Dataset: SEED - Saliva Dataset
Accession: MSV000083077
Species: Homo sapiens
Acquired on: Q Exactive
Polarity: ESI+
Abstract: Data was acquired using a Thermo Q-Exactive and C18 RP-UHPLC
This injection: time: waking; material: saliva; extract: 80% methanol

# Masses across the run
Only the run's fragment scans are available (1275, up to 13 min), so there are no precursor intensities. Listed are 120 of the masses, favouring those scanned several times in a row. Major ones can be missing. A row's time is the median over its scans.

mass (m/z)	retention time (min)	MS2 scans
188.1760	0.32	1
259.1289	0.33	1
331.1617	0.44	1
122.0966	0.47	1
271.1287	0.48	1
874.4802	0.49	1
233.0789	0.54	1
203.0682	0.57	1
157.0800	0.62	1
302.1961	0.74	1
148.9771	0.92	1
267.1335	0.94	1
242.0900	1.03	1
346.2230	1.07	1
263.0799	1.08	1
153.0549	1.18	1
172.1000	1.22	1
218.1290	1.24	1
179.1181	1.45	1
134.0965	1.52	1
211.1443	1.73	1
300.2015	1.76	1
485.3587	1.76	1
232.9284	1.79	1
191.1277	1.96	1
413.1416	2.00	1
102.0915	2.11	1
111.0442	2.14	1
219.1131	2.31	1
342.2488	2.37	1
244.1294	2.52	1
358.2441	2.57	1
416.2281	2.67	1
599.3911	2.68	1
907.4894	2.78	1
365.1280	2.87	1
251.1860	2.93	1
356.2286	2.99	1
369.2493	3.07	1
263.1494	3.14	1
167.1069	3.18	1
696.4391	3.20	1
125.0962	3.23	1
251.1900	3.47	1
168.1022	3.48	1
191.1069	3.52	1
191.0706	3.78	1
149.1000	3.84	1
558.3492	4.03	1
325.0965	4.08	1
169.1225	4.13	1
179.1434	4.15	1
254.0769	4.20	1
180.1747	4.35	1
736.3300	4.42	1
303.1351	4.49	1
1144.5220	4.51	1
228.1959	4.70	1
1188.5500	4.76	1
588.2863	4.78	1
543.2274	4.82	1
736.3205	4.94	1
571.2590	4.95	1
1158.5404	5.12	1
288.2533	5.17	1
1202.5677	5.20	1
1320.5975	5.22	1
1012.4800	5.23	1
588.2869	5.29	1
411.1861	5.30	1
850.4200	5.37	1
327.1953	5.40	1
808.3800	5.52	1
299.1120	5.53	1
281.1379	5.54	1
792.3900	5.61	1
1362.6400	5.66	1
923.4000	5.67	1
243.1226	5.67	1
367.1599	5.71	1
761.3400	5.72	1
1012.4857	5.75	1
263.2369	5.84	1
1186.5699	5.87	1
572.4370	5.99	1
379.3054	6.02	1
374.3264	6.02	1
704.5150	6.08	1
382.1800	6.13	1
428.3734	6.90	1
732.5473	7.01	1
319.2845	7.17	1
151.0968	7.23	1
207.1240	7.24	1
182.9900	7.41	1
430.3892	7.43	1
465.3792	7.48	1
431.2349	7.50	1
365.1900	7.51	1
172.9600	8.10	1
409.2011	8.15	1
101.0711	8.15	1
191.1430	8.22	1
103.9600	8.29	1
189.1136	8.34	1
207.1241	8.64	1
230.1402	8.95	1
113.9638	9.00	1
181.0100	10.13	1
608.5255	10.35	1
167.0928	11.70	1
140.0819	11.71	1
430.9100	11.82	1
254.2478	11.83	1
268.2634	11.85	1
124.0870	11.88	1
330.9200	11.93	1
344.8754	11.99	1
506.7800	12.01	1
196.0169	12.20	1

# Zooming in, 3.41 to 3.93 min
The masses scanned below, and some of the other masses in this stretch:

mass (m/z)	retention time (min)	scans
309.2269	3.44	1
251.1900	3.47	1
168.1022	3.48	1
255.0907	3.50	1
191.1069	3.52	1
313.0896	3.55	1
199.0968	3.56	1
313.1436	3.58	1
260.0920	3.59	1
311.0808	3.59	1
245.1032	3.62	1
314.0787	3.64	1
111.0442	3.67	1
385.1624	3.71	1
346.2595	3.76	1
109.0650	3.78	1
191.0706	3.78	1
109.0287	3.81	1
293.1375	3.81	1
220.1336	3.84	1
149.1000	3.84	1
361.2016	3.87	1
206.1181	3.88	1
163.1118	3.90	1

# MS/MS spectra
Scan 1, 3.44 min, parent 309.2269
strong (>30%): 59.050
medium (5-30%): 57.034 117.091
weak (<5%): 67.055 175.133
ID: C15H33O6+; most likely C15H32O6 as [M+H]+. No structure assigned. Confidence 1.00. Likely class: Organooxygen compounds.
Chance of each structure for C15H32O6 [M+H]+: 28% PPG (5), CC(O)COC(C)COC(C)COC(C)COC(C)CO; 8% CC(O)COCC(C)OC(C)COCC(C)OC(C)CO; 4% CC(O)COC(C)COCC(C)OCC(C)OCC(C)O; 3% OCCCOCCCOCCCOCCCOCCCO; 57% none of these
Peaks: 117.091: C6H13O2+; 59.050: C3H7O+; 57.034: C3H5O+

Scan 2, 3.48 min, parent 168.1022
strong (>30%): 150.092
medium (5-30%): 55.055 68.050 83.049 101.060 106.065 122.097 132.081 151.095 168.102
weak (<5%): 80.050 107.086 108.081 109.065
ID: C9H14NO2+; most likely C9H13NO2 as [M+H]+. No structure assigned. Confidence 0.99.
Chance of each structure for C9H13NO2 [M+H]+: 45% 5-pyrrol-1-ylpentanoic acid, O=C(O)CCCCn1cccc1; 7% 3-methyl-4-(1H-pyrrol-2-yl)butanoic acid, CC(CC(=O)O)Cc1ccc[nH]1; 5% 3-methyl-4-(1H-pyrrol-3-yl)butanoic acid, CC(CC(=O)O)Cc1cc[nH]c1; 4% 3-methyl-4-pyrrol-1-ylbutanoic acid, CC(CC(=O)O)Cn1cccc1; 39% none of these
Peaks: 168.102: precursor; 150.092: C9H12NO+ loss of H2O; 132.081: C9H10N+ loss of 2 H2O; 122.097: C8H12N+ loss of CH2O2; 106.065: C7H8N+ loss of C2H6O2; 101.060: C5H9O2+ loss of C4H5N; 83.049: C5H7O+ loss of C4H7NO; 68.050: C4H6N+; 55.055: C4H7+

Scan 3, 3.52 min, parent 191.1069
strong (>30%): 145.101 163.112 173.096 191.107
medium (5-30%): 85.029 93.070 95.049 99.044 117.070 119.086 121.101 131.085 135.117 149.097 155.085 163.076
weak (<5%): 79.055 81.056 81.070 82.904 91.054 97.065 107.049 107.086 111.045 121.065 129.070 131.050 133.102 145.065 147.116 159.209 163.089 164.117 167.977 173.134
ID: The ion is C12H15O2+. Confidence 1.00.
Peaks: 191.107: precursor; 173.096: C12H13O+ loss of H2O; 163.112: C11H15O+ loss of CO; 163.076: C10H11O2+ loss of C2H4; 155.085: C12H11+ loss of 2 H2O; 149.097: C10H13O+ loss of C2H2O; 145.101: C11H13+ loss of CH2O2; 145.065: C10H9O+ loss of C2H6O; 135.117: C10H15+ loss of C2O2; 133.102: C10H13+ loss of C2H2O2; 131.085: C10H11+ loss of C2H4O2; 131.050: C9H7O+ loss of C3H8O; 129.070: C10H9+ loss of C2H6O2; 121.101: C9H13+ loss of C3H2O2; 121.065: C8H9O+ loss of C4H6O; 119.086: C9H11+ loss of C3H4O2; 117.070: C9H9+ loss of C3H6O2; 111.045: C6H7O2+ loss of C6H8; 107.086: C8H11+ loss of C4H4O2; 107.049: C7H7O+ loss of C5H8O; 99.044: C5H7O2+ loss of C7H8; 97.065: C6H9O+ loss of C6H6O; 95.049: C6H7O+ loss of C6H8O; 93.070: C7H9+ loss of C5H6O2; 91.054: C7H7+; 85.029: C4H5O2+; 79.055: C6H7+

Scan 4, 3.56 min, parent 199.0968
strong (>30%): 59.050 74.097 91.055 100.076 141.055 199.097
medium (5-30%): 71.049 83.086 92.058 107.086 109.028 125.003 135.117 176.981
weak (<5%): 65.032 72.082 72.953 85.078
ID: C10H15O4+; most likely C10H14O4 as [M+H]+. No structure assigned.

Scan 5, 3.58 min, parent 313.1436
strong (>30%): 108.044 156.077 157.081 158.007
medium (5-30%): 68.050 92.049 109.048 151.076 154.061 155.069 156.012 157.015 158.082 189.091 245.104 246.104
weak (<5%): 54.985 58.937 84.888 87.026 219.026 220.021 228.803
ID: Tentative composition C19H21O4+. This ion alone may not settle the call.

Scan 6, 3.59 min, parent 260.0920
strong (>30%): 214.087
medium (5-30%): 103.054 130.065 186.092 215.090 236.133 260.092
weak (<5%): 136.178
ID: C14H14NO4+; most likely C14H13NO4 as [M+H]+. No structure assigned. Confidence 0.97.
Peaks: 260.092: precursor; 214.087: C13H12NO2+ loss of CH2O2; 186.092: C12H12NO+ loss of C2H2O3; 130.065: C9H8N+; 103.054: C8H7+

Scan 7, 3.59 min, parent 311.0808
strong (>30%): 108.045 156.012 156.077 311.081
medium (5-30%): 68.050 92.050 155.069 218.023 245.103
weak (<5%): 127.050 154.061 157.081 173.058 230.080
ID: [M+H]+, C12H14N4O4S, COc1cc(NS(=O)(=O)c2ccc(N)cc2)nc(OC)n1, Sulfadimethoxine [level 2] Ambiguous: Sulfadoxine (COc1ncnc(NS(=O)(=O)c2ccc(N)cc2)c1OC) fits too. Class: Benzene and substituted derivatives.
Peaks: 311.081: precursor; 245.103: C12H13N4O2+ loss of H2O2S; 218.023: C6H8N3O4S+ loss of C6H7N; 156.077: C6H10N3O2+; 156.012: C6H6NO2S+; 154.061: C6H8N3O2+; 127.050: C5H7N2O2+; 108.045: C6H6NO+; 92.050: C6H6N+

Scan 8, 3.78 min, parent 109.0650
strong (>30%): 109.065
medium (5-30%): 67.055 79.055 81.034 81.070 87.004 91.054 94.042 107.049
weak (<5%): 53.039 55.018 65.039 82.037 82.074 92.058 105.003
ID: C7H9O+; most likely C7H8O as [M+H]+. No structure assigned. Confidence 0.97.
Chance of each structure for C7H8O [M+H]+: 19% p-cresol, Cc1ccc(O)cc1; 10% O-Cresol, Cc1ccccc1O; 5% Cc1cccc(O)c1; 4% Benzyl alcohol, OCc1ccccc1; 62% none of these
Peaks: 109.065: precursor; 94.042: C6H6O+•; 91.054: C7H7+ loss of H2O; 81.070: C6H9+ loss of CO; 81.034: C5H5O+ loss of C2H4; 79.055: C6H7+ loss of CH2O; 67.055: C5H7+ loss of C2H2O; 65.039: C5H5+ loss of C2H4O; 55.018: C3H3O+ loss of C4H6; 53.039: C4H5+ loss of C3H4O

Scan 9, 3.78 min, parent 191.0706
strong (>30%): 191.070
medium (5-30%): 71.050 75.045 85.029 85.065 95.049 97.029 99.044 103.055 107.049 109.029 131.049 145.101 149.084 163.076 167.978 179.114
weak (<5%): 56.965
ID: Tentative composition C11H11O3+. Confidence 0.86.
Peaks: 191.070: precursor; 163.076: C10H11O2+ loss of CO; 131.049: C9H7O+ loss of C2H4O2; 109.029: C6H5O2+ loss of C5H6O; 107.049: C7H7O+ loss of C4H4O2; 103.055: C8H7+ loss of C3H4O3; 99.044: C5H7O2+ loss of C6H4O; 97.029: C5H5O2+ loss of C6H6O; 95.049: C6H7O+ loss of C5H4O2; 85.029: C4H5O2+; 75.045: C3H7O2+; 71.050: C4H7O+

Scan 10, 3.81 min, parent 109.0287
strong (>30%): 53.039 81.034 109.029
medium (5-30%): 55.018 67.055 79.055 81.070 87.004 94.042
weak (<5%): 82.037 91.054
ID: The ion is C6H5O2+. Confidence 1.00.
Chance of each structure: 27% 1,4-benzoquinone, O=C1C=CC(=O)C=C1 as [M+H]+; 10% 5-Hydroxymethyl-2-furancarboxaldehyde, O=Cc1ccc(CO)o1 as [M+H-H2O]+; 6% 1,2-Benzoquinone, O=C1C=CC=CC1=O as [M+H]+; 57% none of these
Peaks: 109.029: precursor; 81.034: C5H5O+ loss of CO; 55.018: C3H3O+ loss of C3H2O; 53.039: C4H5+ loss of C2O2

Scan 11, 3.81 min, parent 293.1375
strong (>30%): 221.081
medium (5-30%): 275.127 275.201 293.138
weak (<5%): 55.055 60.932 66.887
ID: Tentative composition C16H21O5+. This scan alone may not settle the call. Confidence 0.62.
Peaks: 293.138: precursor; 221.081: C12H13O4+ loss of C4H8O; 55.055: C4H7+

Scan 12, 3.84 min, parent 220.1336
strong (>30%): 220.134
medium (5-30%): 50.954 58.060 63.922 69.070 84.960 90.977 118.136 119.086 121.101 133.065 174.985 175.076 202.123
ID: Tentative composition C13H18NO2+.

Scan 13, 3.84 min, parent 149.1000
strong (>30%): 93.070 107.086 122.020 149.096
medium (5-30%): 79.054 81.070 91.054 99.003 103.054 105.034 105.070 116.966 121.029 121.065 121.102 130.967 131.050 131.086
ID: No confident match or formula.

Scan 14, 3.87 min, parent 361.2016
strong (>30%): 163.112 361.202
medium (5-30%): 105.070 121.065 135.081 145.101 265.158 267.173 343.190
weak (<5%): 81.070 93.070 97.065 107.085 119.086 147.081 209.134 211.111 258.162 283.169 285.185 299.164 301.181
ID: [M+H]+ of C21H28O5. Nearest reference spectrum Cortisone, CC12CCC(=O)C=C1CCC1C2C(=O)CC2(C)C1CCC2(O)C(=O)CO; the fit is partial, so an isomer is as likely. Compound class: Steroids and steroid derivatives.
Peaks: 361.202: precursor; 343.190: C21H27O4+ loss of H2O; 301.181: C19H25O3+ loss of C2H4O2; 299.164: C19H23O3+ loss of C2H6O2; 285.185: C19H25O2+ loss of C2H4O3; 283.169: C19H23O2+ loss of C2H6O3; 265.158: C19H21O+; 163.112: C11H15O+; 147.081: C10H11O+; 145.101: C11H13+; 135.081: C9H11O+; 121.065: C8H9O+; 119.086: C9H11+; 107.085: C8H11+; 105.070: C8H9+; 97.065: C6H9O+; 93.070: C7H9+; 81.070: C6H9+

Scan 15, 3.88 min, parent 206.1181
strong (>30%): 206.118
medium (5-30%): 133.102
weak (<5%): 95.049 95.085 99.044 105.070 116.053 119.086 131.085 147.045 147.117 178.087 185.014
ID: Tentative composition C12H16NO2+. Confidence 0.87.
Peaks: 206.118: precursor; 178.087: C10H12NO2+ loss of C2H4; 147.117: C11H15+ loss of CHNO2; 147.045: C9H7O2+ loss of C3H9N; 133.102: C10H13+ loss of C2H3NO2; 131.085: C10H11+ loss of C2H5NO2; 119.086: C9H11+ loss of C3H5NO2; 105.070: C8H9+; 99.044: C5H7O2+; 95.085: C7H11+; 95.049: C6H7O+

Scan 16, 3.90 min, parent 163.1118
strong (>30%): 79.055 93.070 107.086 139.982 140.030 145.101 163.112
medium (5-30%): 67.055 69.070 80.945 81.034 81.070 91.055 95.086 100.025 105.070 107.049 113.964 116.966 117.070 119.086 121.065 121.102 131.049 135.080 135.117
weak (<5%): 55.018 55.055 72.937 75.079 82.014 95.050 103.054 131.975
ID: The ion is C11H15O+. Confidence 1.00.
Peaks: 163.112: precursor; 145.101: C11H13+ loss of H2O; 135.117: C10H15+ loss of CO; 135.080: C9H11O+ loss of C2H4; 121.102: C9H13+ loss of C2H2O; 121.065: C8H9O+ loss of C3H6; 119.086: C9H11+ loss of C2H4O; 117.070: C9H9+ loss of C2H6O; 107.086: C8H11+ loss of C3H4O; 107.049: C7H7O+ loss of C4H8; 105.070: C8H9+ loss of C3H6O; 103.054: C8H7+ loss of C3H8O; 95.086: C7H11+ loss of C4H4O; 95.050: C6H7O+ loss of C5H8; 93.070: C7H9+ loss of C4H6O; 91.055: C7H7+ loss of C4H8O; 81.070: C6H9+ loss of C5H6O; 81.034: C5H5O+ loss of C6H10; 79.055: C6H7+ loss of C5H8O; 69.070: C5H9+ loss of C6H6O; 67.055: C5H7+ loss of C6H8O; 55.055: C4H7+; 55.018: C3H3O+

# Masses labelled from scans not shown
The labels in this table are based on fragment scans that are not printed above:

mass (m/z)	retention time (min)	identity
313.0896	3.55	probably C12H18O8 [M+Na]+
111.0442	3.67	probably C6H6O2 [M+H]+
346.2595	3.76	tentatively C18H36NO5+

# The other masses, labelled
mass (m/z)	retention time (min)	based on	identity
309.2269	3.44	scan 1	probably C15H32O6 [M+H]+
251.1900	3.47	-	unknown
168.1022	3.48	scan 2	probably C9H13NO2 [M+H]+
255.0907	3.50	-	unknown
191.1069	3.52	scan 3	C12H15O2+
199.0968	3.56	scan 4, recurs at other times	probably C10H14O4 [M+H]+ (perhaps background, or a peak's tail)
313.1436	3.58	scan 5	tentatively C19H21O4+
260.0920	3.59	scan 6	probably C14H13NO4 [M+H]+
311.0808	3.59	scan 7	putatively Sulfadimethoxine or an isomer, C12H14N4O4S [M+H]+, often an added standard
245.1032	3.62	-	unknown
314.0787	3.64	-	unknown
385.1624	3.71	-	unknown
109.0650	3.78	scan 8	probably C7H8O [M+H]+
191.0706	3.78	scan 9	tentatively C11H11O3+
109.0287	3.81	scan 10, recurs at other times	C6H5O2+ (perhaps background, or a peak's tail)
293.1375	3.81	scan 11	tentatively C16H21O5+
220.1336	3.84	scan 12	tentatively C13H18NO2+
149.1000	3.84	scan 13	unknown
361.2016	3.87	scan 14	tentatively Cortisone or an isomer, C21H28O5 [M+H]+
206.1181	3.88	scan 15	tentatively C12H16NO2+
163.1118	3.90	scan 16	C11H15O+